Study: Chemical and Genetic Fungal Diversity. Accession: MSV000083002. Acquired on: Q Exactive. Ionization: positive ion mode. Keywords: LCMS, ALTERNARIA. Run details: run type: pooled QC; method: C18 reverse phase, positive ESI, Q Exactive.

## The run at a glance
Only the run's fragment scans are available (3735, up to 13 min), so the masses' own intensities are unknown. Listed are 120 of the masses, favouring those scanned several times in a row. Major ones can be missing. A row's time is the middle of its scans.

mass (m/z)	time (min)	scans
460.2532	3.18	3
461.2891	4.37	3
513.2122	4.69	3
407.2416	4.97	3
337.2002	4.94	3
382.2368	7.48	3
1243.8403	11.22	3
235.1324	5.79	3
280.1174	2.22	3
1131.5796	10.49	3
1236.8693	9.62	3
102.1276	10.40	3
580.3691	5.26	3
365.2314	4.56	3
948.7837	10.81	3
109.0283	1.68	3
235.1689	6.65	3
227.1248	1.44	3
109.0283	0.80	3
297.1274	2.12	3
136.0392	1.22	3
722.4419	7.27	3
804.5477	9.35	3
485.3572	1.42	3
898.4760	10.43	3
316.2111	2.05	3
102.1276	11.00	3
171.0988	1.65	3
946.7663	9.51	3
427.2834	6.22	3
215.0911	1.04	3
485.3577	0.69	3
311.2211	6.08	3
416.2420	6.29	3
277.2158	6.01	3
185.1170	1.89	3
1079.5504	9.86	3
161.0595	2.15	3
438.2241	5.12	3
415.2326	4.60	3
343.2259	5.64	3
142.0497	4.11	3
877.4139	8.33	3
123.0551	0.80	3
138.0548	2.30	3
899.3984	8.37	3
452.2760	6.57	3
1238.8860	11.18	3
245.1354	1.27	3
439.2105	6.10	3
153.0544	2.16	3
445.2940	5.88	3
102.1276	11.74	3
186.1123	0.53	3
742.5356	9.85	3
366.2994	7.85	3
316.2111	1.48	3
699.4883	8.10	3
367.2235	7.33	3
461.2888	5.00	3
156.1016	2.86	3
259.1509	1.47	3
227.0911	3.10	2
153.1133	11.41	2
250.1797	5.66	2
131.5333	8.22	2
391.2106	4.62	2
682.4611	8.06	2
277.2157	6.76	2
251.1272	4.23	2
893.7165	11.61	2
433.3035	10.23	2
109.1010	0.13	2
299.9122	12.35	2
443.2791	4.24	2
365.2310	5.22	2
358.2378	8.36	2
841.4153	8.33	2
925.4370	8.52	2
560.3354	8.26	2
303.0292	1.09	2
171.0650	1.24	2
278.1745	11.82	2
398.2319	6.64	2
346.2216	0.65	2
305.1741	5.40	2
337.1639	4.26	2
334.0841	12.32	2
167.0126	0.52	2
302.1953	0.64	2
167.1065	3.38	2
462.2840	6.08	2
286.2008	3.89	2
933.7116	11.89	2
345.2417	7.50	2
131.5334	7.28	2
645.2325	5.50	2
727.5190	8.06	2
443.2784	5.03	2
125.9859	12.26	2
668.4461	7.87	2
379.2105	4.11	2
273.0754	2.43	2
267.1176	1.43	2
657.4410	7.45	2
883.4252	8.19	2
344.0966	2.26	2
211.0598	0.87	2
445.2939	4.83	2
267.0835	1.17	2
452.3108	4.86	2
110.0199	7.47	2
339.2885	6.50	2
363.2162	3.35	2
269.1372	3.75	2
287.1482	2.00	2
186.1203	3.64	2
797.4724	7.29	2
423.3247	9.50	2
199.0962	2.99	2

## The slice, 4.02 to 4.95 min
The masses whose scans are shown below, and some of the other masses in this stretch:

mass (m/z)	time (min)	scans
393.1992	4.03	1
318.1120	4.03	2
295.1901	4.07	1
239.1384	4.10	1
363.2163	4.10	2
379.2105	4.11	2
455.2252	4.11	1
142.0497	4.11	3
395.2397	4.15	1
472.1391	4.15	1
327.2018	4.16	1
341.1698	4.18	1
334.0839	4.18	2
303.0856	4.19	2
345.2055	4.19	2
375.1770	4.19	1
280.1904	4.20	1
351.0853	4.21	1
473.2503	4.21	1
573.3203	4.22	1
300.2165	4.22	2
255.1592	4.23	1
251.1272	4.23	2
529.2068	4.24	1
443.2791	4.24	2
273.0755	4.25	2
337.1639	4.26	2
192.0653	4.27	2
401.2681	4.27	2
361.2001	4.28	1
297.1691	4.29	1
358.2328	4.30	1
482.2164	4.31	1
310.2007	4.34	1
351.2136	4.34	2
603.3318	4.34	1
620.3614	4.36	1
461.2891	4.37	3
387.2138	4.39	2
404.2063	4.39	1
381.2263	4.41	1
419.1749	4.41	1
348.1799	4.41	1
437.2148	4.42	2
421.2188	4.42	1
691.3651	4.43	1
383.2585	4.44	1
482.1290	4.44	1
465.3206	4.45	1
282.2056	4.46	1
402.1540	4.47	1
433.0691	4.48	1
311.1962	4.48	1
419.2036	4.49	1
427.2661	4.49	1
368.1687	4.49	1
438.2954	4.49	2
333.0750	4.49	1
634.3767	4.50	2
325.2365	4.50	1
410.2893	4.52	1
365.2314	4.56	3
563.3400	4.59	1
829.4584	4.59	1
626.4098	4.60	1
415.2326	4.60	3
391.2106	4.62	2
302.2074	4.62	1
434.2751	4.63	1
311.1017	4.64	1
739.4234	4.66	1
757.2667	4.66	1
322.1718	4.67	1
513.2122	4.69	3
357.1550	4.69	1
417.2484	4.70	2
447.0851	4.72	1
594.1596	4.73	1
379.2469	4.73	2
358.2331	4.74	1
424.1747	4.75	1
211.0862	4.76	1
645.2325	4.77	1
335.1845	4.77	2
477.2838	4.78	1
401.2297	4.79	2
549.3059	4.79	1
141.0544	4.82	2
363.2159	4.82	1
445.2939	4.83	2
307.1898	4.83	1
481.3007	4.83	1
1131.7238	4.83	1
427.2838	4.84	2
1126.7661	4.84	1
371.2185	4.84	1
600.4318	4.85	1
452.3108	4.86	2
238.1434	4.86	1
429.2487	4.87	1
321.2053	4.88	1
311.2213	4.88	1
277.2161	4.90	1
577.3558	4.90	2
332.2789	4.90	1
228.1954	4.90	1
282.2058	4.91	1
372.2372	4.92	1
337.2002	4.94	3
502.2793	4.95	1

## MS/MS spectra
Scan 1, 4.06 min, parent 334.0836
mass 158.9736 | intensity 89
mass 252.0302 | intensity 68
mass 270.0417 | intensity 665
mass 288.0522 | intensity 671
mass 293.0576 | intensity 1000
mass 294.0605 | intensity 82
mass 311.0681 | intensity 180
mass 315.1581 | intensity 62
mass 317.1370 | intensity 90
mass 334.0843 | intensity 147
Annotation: Not annotated.

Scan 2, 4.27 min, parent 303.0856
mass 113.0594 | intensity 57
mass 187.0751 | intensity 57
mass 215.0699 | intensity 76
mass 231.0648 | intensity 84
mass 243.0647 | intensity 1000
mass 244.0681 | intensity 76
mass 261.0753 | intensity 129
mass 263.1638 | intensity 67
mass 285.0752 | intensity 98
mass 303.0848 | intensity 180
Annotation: Composition C16H15O6+; not identified further.
Peaks:
- 113.0594: C6H9O2+
- 187.0751: C12H11O2+
- 215.0699: C13H11O3+ loss of C3H4O3
- 231.0648: C13H11O4+ loss of C3H4O2
- 243.0647: C14H11O4+ loss of C2H4O2
- 261.0753: C14H13O5+ loss of C2H2O
- 285.0752: C16H13O5+ loss of H2O
- 303.0848: C16H15O6+ (precursor)

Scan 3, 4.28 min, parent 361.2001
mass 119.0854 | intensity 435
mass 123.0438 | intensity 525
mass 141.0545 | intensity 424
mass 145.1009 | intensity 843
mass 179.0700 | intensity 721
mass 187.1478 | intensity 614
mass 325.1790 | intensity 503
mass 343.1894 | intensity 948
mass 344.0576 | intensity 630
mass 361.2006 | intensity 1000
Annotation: Composition C21H29O5+; not identified further.
Peaks:
- 119.0854: C9H11+
- 123.0438: C7H7O2+
- 141.0545: C7H9O3+
- 145.1009: C11H13+
- 179.0700: C10H11O3+
- 187.1478: C14H19+
- 325.1790: C21H25O3+ loss of 2 H2O
- 343.1894: C21H27O4+ loss of H2O
- 361.2006: C21H29O5+ (precursor)

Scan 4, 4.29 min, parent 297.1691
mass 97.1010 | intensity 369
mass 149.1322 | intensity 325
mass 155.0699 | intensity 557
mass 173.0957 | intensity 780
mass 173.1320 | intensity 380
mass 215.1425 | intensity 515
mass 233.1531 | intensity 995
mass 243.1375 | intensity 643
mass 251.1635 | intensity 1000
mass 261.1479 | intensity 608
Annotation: Composition C16H25O5+; not identified further.
Peaks:
- 97.1010: C7H13+
- 149.1322: C11H17+
- 155.0699: C8H11O3+
- 173.1320: C13H17+
- 215.1425: C15H19O+
- 233.1531: C15H21O2+ loss of CH2O2 + H2O
- 243.1375: C16H19O2+ loss of 3 H2O
- 251.1635: C15H23O3+ loss of CH2O2
- 261.1479: C16H21O3+ loss of 2 H2O

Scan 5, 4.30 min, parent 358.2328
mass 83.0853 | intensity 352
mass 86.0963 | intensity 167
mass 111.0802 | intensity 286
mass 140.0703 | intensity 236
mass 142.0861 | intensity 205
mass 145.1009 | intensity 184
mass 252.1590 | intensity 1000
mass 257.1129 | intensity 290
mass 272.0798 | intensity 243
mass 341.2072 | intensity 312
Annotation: Composition C17H32N3O5+; not identified further.
Peaks:
- 83.0853: C6H11+
- 86.0963: C5H12N+
- 111.0802: C7H11O+
- 140.0703: C7H10NO2+
- 142.0861: C7H12NO2+
- 145.1009: C11H13+
- 252.1590: C14H22NO3+
- 257.1129: C11H17N2O5+
- 341.2072: C17H29N2O5+ loss of NH3

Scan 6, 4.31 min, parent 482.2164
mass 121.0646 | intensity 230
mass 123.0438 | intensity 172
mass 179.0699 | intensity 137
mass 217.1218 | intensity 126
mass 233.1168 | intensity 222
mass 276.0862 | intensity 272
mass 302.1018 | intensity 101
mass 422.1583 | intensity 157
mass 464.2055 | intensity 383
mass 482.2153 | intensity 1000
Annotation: Ion formula probably C27H32NO7+.
Peaks:
- 121.0646: C8H9O+
- 123.0438: C7H7O2+
- 179.0699: C10H11O3+
- 217.1218: C14H17O2+
- 233.1168: C14H17O3+
- 276.0862: C14H14NO5+
- 302.1018: C16H16NO5+
- 422.1583: C24H24NO6+ loss of C3H8O
- 464.2055: C27H30NO6+ loss of H2O
- 482.2153: C27H32NO7+ (precursor)

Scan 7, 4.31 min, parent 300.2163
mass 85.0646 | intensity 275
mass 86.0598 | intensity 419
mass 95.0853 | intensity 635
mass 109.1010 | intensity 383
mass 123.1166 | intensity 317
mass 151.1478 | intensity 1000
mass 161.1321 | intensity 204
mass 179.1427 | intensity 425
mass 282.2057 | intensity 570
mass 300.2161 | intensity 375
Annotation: Composition C16H30NO4+; not identified further.
Peaks:
- 85.0646: C5H9O+
- 86.0598: C4H8NO+
- 95.0853: C7H11+
- 109.1010: C8H13+
- 123.1166: C9H15+
- 151.1478: C11H19+
- 161.1321: C12H17+
- 179.1427: C12H19O+
- 282.2057: C16H28NO3+ loss of H2O
- 300.2161: C16H30NO4+ (precursor)

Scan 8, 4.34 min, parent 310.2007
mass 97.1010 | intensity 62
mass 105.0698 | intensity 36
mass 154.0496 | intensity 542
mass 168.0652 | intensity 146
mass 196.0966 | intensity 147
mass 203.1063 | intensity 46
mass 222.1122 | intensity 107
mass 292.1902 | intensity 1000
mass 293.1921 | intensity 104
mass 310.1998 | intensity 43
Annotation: Likely formula C17H27NO4 ([M+H]+, ion C17H28NO4+).
Peaks:
- 97.1010: C7H13+
- 154.0496: C7H8NO3+
- 168.0652: C8H10NO3+
- 196.0966: C10H14NO3+
- 222.1122: C12H16NO3+ loss of C5H12O
- 292.1902: C17H26NO3+ loss of H2O
- 310.1998: C17H28NO4+ (precursor)
Chance of each structure for C17H27NO4 [M+H]+:
- COn1ccc(O)c(C2C(C)CC(C)CC(C)(O)C2C)c1=O, p=0.49
- CCC1C(c2c(O)ccn(O)c2=O)C(C)CC(C)CC1(C)O (in silico), p=0.03
- none of these, p=0.48

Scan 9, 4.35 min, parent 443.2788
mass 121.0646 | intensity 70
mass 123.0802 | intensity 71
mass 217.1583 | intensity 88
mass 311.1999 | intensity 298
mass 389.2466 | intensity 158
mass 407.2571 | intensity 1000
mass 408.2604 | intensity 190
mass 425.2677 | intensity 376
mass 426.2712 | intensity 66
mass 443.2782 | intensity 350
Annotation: Composition C27H39O5+; not identified further.
Peaks:
- 121.0646: C8H9O+
- 123.0802: C8H11O+
- 217.1583: C15H21O+
- 311.1999: C21H27O2+
- 389.2466: C27H33O2+ loss of 3 H2O
- 407.2571: C27H35O3+ loss of 2 H2O
- 425.2677: C27H37O4+ loss of H2O
- 443.2782: C27H39O5+ (precursor)

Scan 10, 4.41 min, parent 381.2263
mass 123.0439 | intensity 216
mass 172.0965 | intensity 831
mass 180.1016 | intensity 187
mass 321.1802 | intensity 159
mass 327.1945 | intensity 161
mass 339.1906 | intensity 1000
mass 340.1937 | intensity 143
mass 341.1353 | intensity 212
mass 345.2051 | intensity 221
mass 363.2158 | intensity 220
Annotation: Likely formula C21H32O6 ([M+H]+, ion C21H33O6+). Some main peaks are unassigned, so the spectrum may be mixed.

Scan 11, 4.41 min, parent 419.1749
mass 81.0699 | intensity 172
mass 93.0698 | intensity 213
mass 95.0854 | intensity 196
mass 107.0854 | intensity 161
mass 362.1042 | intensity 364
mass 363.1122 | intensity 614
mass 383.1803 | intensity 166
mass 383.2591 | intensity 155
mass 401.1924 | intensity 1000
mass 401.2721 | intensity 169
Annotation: Mass differences fit C4H8 to 363.1122. Fragments with one fitting formula: 107.0854 C8H11+, 95.0854 C7H11+, 93.0698 C7H9+, 81.0699 C6H9+.

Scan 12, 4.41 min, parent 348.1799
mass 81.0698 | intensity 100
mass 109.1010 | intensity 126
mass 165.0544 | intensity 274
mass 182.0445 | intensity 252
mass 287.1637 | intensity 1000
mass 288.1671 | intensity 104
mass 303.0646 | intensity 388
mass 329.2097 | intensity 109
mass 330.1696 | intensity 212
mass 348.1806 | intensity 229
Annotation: Likely formula C19H25NO5 ([M+H]+, ion C19H26NO5+).
Peaks:
- 81.0698: C6H9+
- 109.1010: C8H13+
- 165.0544: C9H9O3+
- 182.0445: C8H8NO4+
- 287.1637: C18H23O3+ loss of CH3NO2
- 330.1696: C19H24NO4+ loss of H2O
- 348.1806: C19H26NO5+ (precursor)
Chance of each structure for C19H25NO5 [M+H]+:
- CC1C=CC2CCCCC2C1c1cc(ONCCO)c(C=O)c(=O)o1, p=0.05
- Nigrosporapyrone B, CC1C=CC2C(O)CCCC2C1c1cc(NCCO)c(C=O)c(=O)o1, p=0.04
- Nigrosporapyrone C, CC1C=CC2CC(O)CCC2C1c1cc(NCCO)c(C=O)c(=O)o1, p=0.03
- none of these, p=0.88

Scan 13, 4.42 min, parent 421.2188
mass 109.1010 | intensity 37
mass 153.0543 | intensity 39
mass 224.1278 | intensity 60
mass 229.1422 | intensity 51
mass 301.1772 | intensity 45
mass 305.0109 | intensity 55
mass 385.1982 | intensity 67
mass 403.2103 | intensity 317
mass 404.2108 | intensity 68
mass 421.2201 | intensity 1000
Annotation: Likely formula C21H34O7 ([M+Na]+, ion C21H34NaO7+).

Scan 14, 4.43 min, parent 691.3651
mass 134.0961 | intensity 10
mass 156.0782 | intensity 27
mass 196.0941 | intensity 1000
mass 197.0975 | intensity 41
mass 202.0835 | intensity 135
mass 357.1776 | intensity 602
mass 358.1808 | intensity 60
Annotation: Ion formula probably C36H52N4NaO8+. Class: Carboxylic acids and derivatives.
Peaks:
- 196.0941: C8H15NNaO3+
- 202.0835: C10H13NNaO2+

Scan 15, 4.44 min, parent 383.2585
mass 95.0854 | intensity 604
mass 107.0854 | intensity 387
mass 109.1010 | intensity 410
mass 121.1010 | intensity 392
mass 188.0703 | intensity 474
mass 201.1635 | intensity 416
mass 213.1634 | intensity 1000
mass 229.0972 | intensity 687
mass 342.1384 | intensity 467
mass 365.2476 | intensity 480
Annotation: Ion formula probably C25H35O3+. This ion alone may not settle the call.
Peaks:
- 95.0854: C7H11+
- 107.0854: C8H11+
- 109.1010: C8H13+
- 121.1010: C9H13+
- 201.1635: C15H21+
- 213.1634: C16H21+
- 365.2476: C25H33O2+ loss of H2O

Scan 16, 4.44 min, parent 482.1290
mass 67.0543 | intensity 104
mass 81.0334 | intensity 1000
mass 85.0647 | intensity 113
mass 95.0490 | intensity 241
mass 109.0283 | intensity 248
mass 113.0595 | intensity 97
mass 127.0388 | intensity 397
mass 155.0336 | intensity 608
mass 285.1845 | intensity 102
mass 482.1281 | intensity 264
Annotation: Ion formula probably C21H24NO12+.
Peaks:
- 67.0543: C5H7+
- 81.0334: C5H5O+
- 85.0647: C5H9O+
- 95.0490: C6H7O+
- 109.0283: C6H5O2+
- 113.0595: C6H9O2+
- 127.0388: C6H7O3+
- 155.0336: C7H7O4+
- 482.1281: C21H24NO12+ (precursor)
Chance of each structure for C21H20O12 [M+NH4]+:
- O=C(OC1CC(O)(C(=O)O)CC(OC(=O)c2ccc(O)c(O)c2)C1O)c1ccc(O)c(O)c1, p=0.09
- O=C(OC1CC(O)(C(=O)O)CC(O)C1OC(=O)c1ccc(O)c(O)c1)c1ccc(O)c(O)c1, p=0.06
- none of these, p=0.85

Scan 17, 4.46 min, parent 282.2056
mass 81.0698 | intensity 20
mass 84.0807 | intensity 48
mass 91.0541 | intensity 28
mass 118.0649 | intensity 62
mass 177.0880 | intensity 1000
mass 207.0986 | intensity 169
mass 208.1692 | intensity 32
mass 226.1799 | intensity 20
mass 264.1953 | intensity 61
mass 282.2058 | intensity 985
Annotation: Ion formula probably C16H28NO3+. This ion alone may not settle the call. Some main peaks are unassigned, so the spectrum may be mixed.

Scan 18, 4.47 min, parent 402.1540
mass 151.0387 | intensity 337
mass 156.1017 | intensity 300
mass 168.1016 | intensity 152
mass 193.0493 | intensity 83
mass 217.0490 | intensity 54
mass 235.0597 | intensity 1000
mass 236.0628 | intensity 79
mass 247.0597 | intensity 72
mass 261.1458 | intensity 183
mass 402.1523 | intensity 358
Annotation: Likely formula C21H23NO7 ([M+H]+, ion C21H24NO7+).
Peaks:
- 151.0387: C8H7O3+
- 156.1017: C8H14NO2+
- 168.1016: C9H14NO2+
- 193.0493: C10H9O4+
- 217.0490: C12H9O4+
- 235.0597: C12H11O5+
- 247.0597: C13H11O5+
- 402.1523: C21H24NO7+ (precursor)

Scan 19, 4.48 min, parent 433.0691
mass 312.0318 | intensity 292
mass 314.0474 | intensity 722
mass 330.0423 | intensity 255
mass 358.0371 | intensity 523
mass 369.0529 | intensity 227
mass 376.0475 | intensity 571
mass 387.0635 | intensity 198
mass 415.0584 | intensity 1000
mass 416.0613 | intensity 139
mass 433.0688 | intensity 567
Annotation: Reads as iron adduct ion (FeC18H21N2O7+).

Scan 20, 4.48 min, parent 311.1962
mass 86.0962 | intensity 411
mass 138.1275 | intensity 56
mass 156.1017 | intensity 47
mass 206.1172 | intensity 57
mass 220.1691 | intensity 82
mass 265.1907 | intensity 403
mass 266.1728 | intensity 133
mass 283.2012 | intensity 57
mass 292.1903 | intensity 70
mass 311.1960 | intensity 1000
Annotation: Likely formula C16H26N2O4 ([M+H]+, ion C16H27N2O4+).
Peaks:
- 86.0962: C5H12N+
- 138.1275: C9H16N+
- 156.1017: C8H14NO2+
- 206.1172: C12H16NO2+
- 220.1691: C14H22NO+ loss of C2H5NO3
- 265.1907: C15H25N2O2+ loss of CH2O2
- 283.2012: C15H27N2O3+ loss of CO
- 311.1960: C16H27N2O4+ (precursor)

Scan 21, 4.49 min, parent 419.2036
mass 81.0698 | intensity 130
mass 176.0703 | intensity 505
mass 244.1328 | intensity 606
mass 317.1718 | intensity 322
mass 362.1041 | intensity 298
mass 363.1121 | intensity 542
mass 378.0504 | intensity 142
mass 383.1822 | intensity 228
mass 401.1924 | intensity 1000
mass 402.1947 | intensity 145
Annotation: Likely formula C21H32O7 ([M+Na]+, ion C21H32NaO7+).

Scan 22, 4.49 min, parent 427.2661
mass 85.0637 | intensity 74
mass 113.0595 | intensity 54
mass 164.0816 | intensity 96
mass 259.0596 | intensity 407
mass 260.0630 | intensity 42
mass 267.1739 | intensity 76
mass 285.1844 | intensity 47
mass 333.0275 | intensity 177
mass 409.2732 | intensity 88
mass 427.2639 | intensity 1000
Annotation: Fragments with one fitting formula: 113.0595 C6H9O2+.

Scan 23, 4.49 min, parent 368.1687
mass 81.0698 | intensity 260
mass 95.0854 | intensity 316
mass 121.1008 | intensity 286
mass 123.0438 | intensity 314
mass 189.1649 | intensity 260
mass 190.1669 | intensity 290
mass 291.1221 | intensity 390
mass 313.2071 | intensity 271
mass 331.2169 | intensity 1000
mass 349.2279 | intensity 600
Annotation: Likely formula C18H22O7 ([M+NH4]+, ion C18H26NO7+). This scan alone may not settle the call.
Peaks:
- 81.0698: C6H9+
- 95.0854: C7H11+
- 121.1008: C9H13+
- 123.0438: C7H7O2+
- 291.1221: C16H19O5+ loss of C2H7NO2
Chance of each structure for C18H22O7 [M+NH4]+:
- CC(=O)OC1CCCC(C)OC(=O)Cc2cc(O)cc(O)c2C(=O)C1 (in silico), p=0.12
- Alterchromanone A, CC(=O)OC(C)CCCC1CC(=O)c2c(CC(=O)O)cc(O)cc2O1, p=0.05
- none of these, p=0.83

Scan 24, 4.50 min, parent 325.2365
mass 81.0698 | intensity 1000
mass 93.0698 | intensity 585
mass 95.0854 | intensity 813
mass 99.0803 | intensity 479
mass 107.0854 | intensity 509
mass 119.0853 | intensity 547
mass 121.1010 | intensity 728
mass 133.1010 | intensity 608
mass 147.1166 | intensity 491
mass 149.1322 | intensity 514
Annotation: Likely formula C19H32O4 ([M+H]+, ion C19H33O4+).
Peaks:
- 81.0698: C6H9+
- 93.0698: C7H9+
- 95.0854: C7H11+
- 99.0803: C6H11O+
- 107.0854: C8H11+
- 119.0853: C9H11+
- 121.1010: C9H13+
- 133.1010: C10H13+
- 147.1166: C11H15+
- 149.1322: C11H17+

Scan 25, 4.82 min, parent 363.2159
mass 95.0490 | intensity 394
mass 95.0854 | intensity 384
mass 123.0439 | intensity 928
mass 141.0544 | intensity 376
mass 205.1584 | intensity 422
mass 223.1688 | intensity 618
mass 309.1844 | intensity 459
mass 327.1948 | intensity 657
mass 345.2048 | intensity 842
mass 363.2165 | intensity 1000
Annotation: Likely formula C21H30O5 ([M+H]+, ion C21H31O5+). Class: Prenol lipids.
Peaks:
- 95.0490: C6H7O+
- 95.0854: C7H11+
- 123.0439: C7H7O2+
- 141.0544: C7H9O3+
- 205.1584: C14H21O+
- 223.1688: C14H23O2+
- 309.1844: C21H25O2+ loss of 3 H2O
- 327.1948: C21H27O3+ loss of 2 H2O
- 345.2048: C21H29O4+ loss of H2O
- 363.2165: C21H31O5+ (precursor)
Chance of each structure for C21H30O5 [M+H]+:
- Tricycloalternarene K, CC(CCCC(C)C1=CCC2(C)OC3=C(CC12)C(=O)CCC3O)C(=O)O, p=0.08
- CC(CCCC(C)C1=CCC2(C)OC3=C(CC12)C(=O)C(O)CC3)C(=O)O, p=0.04
- CC(C=O)=CCCC(C)C1=CCC(C)(O)C1CC1=C(O)CCC(O)C1=O, p=0.03
- none of these, p=0.85

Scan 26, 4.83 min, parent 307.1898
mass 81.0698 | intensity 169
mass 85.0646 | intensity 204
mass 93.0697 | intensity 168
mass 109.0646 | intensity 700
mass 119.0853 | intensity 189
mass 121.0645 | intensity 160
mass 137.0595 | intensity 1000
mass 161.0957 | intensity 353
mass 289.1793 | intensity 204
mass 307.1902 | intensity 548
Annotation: Composition C18H27O4+; not identified further.
Peaks:
- 81.0698: C6H9+
- 85.0646: C5H9O+
- 93.0697: C7H9+
- 109.0646: C7H9O+
- 119.0853: C9H11+
- 121.0645: C8H9O+
- 137.0595: C8H9O2+
- 161.0957: C11H13O+
- 289.1793: C18H25O3+ loss of H2O
- 307.1902: C18H27O4+ (precursor)

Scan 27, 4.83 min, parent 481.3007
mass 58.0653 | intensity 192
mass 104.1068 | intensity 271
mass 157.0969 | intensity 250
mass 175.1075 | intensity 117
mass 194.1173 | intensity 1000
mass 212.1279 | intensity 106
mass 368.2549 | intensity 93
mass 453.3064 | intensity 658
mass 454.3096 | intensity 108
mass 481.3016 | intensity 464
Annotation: Likely formula C24H40N4O6 ([M+H]+, ion C24H41N4O6+).
Peaks:
- 58.0653: C3H8N+
- 104.1068: C5H14NO+
- 157.0969: C7H13N2O2+
- 175.1075: C7H15N2O3+
- 194.1173: C11H16NO2+
- 212.1279: C11H18NO3+
- 453.3064: C23H41N4O5+ loss of CO
- 481.3016: C24H41N4O6+ (precursor)

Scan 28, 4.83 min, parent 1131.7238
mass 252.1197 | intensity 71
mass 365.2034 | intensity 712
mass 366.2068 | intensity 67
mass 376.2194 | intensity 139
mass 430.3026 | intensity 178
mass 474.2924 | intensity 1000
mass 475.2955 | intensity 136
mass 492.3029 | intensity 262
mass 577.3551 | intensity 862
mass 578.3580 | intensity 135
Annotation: Composition C56H100N8NaO14+; not identified further. Class: Carboxylic acids and derivatives.

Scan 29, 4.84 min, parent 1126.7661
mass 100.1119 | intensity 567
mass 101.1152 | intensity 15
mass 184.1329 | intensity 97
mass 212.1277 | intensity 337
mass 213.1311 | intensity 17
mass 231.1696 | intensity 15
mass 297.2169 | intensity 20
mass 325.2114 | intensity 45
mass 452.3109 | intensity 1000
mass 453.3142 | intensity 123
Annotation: Composition C56H104N9O14+; not identified further. This ion alone may not settle the call.
Peaks:
- 100.1119: C6H14N+
- 184.1329: C10H18NO2+
- 212.1277: C11H18NO3+
- 325.2114: C17H29N2O4+

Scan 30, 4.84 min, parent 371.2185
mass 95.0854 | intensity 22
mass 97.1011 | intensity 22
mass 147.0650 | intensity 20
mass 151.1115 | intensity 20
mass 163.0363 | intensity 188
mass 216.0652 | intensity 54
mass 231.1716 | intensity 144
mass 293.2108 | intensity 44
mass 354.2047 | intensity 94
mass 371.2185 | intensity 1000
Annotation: Likely formula C21H32O4 ([M+Na]+, ion C21H32NaO4+).
Peaks:
- 95.0854: C7H11+
- 97.1011: C7H13+
- 147.0650: C6H11O4+
- 151.1115: C10H15O+
- 163.0363: C7H8NaO3+
- 231.1716: C14H24NaO+
- 293.2108: C18H29O3+ loss of C3H3NaO
- 371.2185: C21H32NaO4+ (precursor)

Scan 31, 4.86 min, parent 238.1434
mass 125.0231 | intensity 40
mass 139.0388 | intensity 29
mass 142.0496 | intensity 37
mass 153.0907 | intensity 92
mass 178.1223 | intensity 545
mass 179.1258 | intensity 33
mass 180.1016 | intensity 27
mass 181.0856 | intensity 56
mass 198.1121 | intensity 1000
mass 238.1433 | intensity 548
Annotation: Composition C13H20NO3+; not identified further.
Peaks:
- 153.0907: C9H13O2+ loss of C4H7NO
- 178.1223: C11H16NO+ loss of C2H4O2
- 181.0856: C10H13O3+ loss of C3H7N
- 198.1121: C10H16NO3+ loss of C3H4
- 238.1433: C13H20NO3+ (precursor)

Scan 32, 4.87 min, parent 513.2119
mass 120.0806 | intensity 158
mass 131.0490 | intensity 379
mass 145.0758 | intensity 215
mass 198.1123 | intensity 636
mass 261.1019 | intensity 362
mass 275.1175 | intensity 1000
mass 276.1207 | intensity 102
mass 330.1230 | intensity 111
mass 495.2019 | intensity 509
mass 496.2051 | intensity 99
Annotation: Likely formula C29H28N4O5 ([M+H]+, ion C29H29N4O5+).
Peaks:
- 120.0806: C8H10N+
- 131.0490: C9H7O+
- 145.0758: C9H9N2+
- 198.1123: C10H16NO3+
- 261.1019: C17H13N2O+
- 275.1175: C18H15N2O+
- 330.1230: C20H16N3O2+
- 495.2019: C29H27N4O4+ loss of H2O

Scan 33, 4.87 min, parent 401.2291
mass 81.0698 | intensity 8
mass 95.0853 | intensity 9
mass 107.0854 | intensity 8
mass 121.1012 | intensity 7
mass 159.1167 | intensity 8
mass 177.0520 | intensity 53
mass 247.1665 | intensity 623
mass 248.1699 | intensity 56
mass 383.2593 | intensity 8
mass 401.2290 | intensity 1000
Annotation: Likely formula C22H34O5 ([M+Na]+, ion C22H34NaO5+). Class: Prenol lipids.
Peaks:
- 177.0520: C8H10NaO3+
- 247.1665: C14H24NaO2+
- 401.2290: C22H34NaO5+ (precursor)
Chance of each structure for C22H34O5 [M+Na]+:
- Tricycloalternarene 7b, COC1CCC2=C(CC3C(C(C)CCC(O)C(C)(C)O)=CCC3(C)O2)C1=O, p=0.09
- Tricycloalternarene 7a, COC1CCC(=O)C2=C1OC1(C)CC=C(C(C)CCC(O)C(C)(C)O)C1C2, p=0.07
- none of these, p=0.84

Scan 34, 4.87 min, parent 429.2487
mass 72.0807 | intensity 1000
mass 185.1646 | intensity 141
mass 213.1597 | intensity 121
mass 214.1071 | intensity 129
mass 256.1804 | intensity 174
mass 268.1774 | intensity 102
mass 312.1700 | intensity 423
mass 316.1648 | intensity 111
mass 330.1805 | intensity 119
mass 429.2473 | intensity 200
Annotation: Composition C23H33N4O4+; not identified further.
Peaks:
- 72.0807: C4H10N+
- 185.1646: C10H21N2O+
- 213.1597: C11H21N2O2+
- 214.1071: C10H16NO4+
- 256.1804: C16H22N3+
- 268.1774: C14H24N2O3+•
- 312.1700: C18H22N3O2+
- 316.1648: C17H22N3O3+
- 330.1805: C18H24N3O3+ loss of C5H9NO
- 429.2473: C23H33N4O4+ (precursor)

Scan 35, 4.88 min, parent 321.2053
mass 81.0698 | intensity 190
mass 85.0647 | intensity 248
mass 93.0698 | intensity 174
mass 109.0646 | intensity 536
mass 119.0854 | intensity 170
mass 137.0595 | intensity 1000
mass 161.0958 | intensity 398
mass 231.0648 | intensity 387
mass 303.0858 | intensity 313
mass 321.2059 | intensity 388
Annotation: Composition C19H29O4+; not identified further.
Peaks:
- 81.0698: C6H9+
- 85.0647: C5H9O+
- 93.0698: C7H9+
- 109.0646: C7H9O+
- 119.0854: C9H11+
- 137.0595: C8H9O2+
- 161.0958: C11H13O+
- 321.2059: C19H29O4+ (precursor)

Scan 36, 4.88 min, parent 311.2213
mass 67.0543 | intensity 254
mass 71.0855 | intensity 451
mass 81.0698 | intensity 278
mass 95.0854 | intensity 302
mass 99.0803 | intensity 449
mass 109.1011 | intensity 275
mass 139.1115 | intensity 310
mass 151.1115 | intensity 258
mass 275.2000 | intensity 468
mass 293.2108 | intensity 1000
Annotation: Composition C18H31O4+; not identified further.
Peaks:
- 67.0543: C5H7+
- 71.0855: C5H11+
- 81.0698: C6H9+
- 95.0854: C7H11+
- 99.0803: C6H11O+
- 109.1011: C8H13+
- 139.1115: C9H15O+
- 151.1115: C10H15O+
- 275.2000: C18H27O2+ loss of 2 H2O
- 293.2108: C18H29O3+ loss of H2O

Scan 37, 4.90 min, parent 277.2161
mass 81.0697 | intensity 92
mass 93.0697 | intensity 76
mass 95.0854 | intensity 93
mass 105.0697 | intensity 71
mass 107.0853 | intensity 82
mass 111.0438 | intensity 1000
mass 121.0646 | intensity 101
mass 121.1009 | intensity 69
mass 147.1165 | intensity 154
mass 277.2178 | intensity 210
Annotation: Composition C18H29O2+; not identified further. Possibly formed in the source.
Peaks:
- 81.0697: C6H9+
- 93.0697: C7H9+
- 95.0854: C7H11+
- 105.0697: C8H9+
- 107.0853: C8H11+
- 111.0438: C6H7O2+
- 121.0646: C8H9O+
- 121.1009: C9H13+
- 147.1165: C11H15+
- 277.2178: C18H29O2+ (precursor)

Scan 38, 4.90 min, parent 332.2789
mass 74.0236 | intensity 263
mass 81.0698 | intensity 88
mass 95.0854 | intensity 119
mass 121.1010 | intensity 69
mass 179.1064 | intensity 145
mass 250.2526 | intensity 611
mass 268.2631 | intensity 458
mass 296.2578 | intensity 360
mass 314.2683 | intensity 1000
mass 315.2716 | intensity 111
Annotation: Likely formula C18H37NO4 ([M+H]+, ion C18H38NO4+). Class: Fatty Acyls.
Peaks:
- 74.0236: C2H4NO2+
- 81.0698: C6H9+
- 95.0854: C7H11+
- 121.1010: C9H13+
- 179.1064: C11H15O2+
- 250.2526: C17H32N+
- 268.2631: C17H34NO+ loss of CH2O2 + H2O
- 296.2578: C18H34NO2+ loss of 2 H2O
- 314.2683: C18H36NO3+ loss of H2O
Chance of each structure for C18H37NO4 [M+H]+:
- Simplifungin, CCCCCCC(O)CCCCCCCCC(O)C(N)C(=O)O, p=0.10
- CCCCCCCCCCCCCC(O)CC(O)C(N)C(=O)O (in silico), p=0.03
- none of these, p=0.87

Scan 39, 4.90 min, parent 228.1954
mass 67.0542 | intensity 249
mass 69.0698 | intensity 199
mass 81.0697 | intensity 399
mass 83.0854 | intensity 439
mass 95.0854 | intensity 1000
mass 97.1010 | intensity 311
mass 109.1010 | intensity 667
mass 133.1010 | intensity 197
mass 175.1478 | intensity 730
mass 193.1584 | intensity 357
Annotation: Composition C13H26NO2+; not identified further. Class: Fatty Acyls.
Peaks:
- 67.0542: C5H7+
- 69.0698: C5H9+
- 81.0697: C6H9+
- 83.0854: C6H11+
- 95.0854: C7H11+
- 97.1010: C7H13+
- 109.1010: C8H13+
- 133.1010: C10H13+
- 175.1478: C13H19+ loss of 2 H2O + NH3
- 193.1584: C13H21O+ loss of H2O + NH3

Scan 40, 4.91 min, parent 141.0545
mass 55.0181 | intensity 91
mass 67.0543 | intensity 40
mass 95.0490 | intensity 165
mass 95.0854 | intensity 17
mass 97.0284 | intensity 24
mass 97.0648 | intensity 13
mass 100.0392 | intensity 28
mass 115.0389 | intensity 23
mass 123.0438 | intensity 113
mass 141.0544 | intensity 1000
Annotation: Composition C7H9O3+; not identified further.
Peaks:
- 55.0181: C3H3O+ loss of C4H6O2
- 67.0543: C5H7+ loss of C2H2O3
- 95.0490: C6H7O+ loss of CH2O2
- 97.0284: C5H5O2+ loss of C2H4O
- 97.0648: C6H9O+ loss of CO2
- 115.0389: C5H7O3+ loss of C2H2
- 123.0438: C7H7O2+ loss of H2O
- 141.0544: C7H9O3+ (precursor)

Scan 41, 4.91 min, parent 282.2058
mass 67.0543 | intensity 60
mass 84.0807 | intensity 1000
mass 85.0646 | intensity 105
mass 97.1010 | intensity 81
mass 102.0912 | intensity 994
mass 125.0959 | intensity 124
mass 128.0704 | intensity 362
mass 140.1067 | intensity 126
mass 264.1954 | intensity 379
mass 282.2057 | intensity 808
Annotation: Likely formula C16H27NO3 ([M+H]+, ion C16H28NO3+). Class: Pyrrolidines.
Peaks:
- 67.0543: C5H7+
- 84.0807: C5H10N+
- 85.0646: C5H9O+
- 97.1010: C7H13+
- 102.0912: C5H12NO+
- 125.0959: C8H13O+
- 128.0704: C6H10NO2+
- 140.1067: C8H14NO+
- 264.1954: C16H26NO2+ loss of H2O
- 282.2057: C16H28NO3+ (precursor)
Chance of each structure for C16H27NO3 [M+H]+:
- CC=CCCCCC(=O)C(C)C(=O)N1CCCC1CO, p=0.25
- none of these, p=0.75

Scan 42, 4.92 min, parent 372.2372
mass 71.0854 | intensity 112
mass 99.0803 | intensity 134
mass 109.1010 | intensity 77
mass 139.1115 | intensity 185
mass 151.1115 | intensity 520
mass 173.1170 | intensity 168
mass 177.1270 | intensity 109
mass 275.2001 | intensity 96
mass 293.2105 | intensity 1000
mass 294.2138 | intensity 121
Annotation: Composition C19H34NO6+; not identified further. This ion alone may not settle the call.
Peaks:
- 71.0854: C5H11+
- 99.0803: C6H11O+
- 109.1010: C8H13+
- 139.1115: C9H15O+
- 151.1115: C10H15O+
- 173.1170: C9H17O3+
- 177.1270: C12H17O+
- 275.2001: C18H27O2+
- 293.2105: C18H29O3+ loss of CH5NO3

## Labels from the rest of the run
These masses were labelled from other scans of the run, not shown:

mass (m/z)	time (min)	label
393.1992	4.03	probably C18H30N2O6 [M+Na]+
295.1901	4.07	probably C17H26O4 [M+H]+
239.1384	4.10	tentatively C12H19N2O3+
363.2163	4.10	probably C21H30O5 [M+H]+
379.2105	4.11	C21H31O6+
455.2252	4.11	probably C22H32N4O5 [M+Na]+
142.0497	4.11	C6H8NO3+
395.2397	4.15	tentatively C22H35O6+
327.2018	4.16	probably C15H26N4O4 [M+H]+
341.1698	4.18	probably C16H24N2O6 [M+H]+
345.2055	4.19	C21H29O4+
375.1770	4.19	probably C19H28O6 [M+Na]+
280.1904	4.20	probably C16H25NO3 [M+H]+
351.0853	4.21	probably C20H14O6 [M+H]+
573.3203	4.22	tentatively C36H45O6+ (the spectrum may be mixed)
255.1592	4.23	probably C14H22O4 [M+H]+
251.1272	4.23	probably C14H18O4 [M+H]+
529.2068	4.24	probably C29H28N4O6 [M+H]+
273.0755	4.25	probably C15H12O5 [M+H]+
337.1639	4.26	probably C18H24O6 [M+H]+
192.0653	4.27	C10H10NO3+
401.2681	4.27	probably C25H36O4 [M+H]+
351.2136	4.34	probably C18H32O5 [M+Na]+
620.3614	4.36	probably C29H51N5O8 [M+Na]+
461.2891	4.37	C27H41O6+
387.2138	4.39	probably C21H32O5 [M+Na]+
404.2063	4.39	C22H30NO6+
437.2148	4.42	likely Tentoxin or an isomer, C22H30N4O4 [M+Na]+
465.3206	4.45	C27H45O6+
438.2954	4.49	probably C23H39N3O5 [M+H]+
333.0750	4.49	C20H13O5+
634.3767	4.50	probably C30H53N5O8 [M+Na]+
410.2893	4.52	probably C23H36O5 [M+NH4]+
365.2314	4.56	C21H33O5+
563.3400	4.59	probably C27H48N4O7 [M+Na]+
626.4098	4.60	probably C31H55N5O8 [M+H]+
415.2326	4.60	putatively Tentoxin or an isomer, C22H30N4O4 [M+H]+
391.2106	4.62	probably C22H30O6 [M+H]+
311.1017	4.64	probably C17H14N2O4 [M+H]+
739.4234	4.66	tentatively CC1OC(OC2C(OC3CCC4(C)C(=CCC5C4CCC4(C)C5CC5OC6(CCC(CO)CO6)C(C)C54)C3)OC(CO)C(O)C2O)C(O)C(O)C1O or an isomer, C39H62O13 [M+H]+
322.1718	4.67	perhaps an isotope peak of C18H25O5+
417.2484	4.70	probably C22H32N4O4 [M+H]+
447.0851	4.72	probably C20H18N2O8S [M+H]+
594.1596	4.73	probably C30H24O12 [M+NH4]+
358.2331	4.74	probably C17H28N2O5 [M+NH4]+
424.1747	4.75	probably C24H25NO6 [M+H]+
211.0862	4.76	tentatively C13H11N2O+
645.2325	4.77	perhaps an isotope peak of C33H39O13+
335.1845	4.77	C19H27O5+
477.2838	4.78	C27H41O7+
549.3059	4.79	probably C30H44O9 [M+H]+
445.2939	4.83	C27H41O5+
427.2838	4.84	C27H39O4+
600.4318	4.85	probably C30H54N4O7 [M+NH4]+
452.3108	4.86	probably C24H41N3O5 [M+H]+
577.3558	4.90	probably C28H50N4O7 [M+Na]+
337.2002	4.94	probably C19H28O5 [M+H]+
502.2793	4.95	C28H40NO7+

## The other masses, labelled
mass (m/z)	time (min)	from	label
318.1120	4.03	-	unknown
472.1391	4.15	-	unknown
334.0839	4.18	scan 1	unknown
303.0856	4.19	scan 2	C16H15O6+
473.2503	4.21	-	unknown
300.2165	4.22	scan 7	C16H30NO4+
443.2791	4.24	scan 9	C27H39O5+
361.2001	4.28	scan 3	C21H29O5+
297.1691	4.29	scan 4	C16H25O5+
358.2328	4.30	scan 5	C17H32N3O5+
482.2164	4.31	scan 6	tentatively C27H32NO7+
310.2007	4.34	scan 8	probably C17H27NO4 [M+H]+
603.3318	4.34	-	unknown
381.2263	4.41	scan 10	probably C21H32O6 [M+H]+ (the spectrum may be mixed)
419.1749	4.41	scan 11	unknown
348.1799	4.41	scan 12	probably C19H25NO5 [M+H]+
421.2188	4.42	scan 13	probably C21H34O7 [M+Na]+
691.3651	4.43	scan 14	tentatively C36H52N4NaO8+
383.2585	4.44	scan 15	tentatively C25H35O3+
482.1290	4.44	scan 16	tentatively C21H24NO12+
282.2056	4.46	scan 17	tentatively C16H28NO3+ (the spectrum may be mixed)
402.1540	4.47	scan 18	probably C21H23NO7 [M+H]+
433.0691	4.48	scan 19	probably an iron adduct ion
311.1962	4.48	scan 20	probably C16H26N2O4 [M+H]+
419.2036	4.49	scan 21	probably C21H32O7 [M+Na]+
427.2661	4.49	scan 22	unknown
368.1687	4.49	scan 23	probably C18H22O7 [M+NH4]+
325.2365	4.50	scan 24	probably C19H32O4 [M+H]+
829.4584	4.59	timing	probably [2M+H]+ of the molecule that gives 415.2326 (putatively Tentoxin or an isomer)
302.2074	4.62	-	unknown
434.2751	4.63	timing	probably [M+NH4]+ of the molecule that gives 417.2484 (C22H32N4O4)
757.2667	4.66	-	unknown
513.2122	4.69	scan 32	probably C29H28N4O5 [M+H]+
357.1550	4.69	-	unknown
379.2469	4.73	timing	probably [M+H]+ of the molecule that gives 401.2297 (C22H34O5)
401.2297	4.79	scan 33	probably C22H34O5 [M+Na]+
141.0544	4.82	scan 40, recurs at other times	C7H9O3+ (perhaps background, or a peak's tail)
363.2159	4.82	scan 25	probably C21H30O5 [M+H]+
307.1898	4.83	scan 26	C18H27O4+
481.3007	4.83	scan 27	probably C24H40N4O6 [M+H]+
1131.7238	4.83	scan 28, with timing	probably [2M+Na]+ of the molecule that gives 577.3558 (C28H50N4O7)
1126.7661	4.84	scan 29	probably C56H104N9O14+
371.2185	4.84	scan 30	probably C21H32O4 [M+Na]+
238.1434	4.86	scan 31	C13H20NO3+
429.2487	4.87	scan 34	C23H33N4O4+
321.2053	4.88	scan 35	C19H29O4+
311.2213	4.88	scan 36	C18H31O4+
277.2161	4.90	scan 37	C18H29O2+
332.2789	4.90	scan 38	probably C18H37NO4 [M+H]+
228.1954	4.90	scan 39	C13H26NO2+
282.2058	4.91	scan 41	probably C16H27NO3 [M+H]+
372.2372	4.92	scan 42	probably C19H34NO6+

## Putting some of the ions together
- At 4.60 min, 2 masses probably come from one molecule, putatively Tentoxin or an isomer (C22H30N4O4): 415.2326 [M+H]+ and 829.4584 [2M+H]+.
- At 4.70 min, 2 masses probably come from one molecule, C22H32N4O4: 417.2484 [M+H]+ and 434.2751 [M+NH4]+.
- At 4.79 min, 2 masses probably come from one molecule, C22H34O5: 401.2297 [M+Na]+ and 379.2469 [M+H]+.
- At 4.90 min, 2 masses probably come from one molecule, C28H50N4O7: 577.3558 [M+Na]+ and 1131.7238 [2M+Na]+.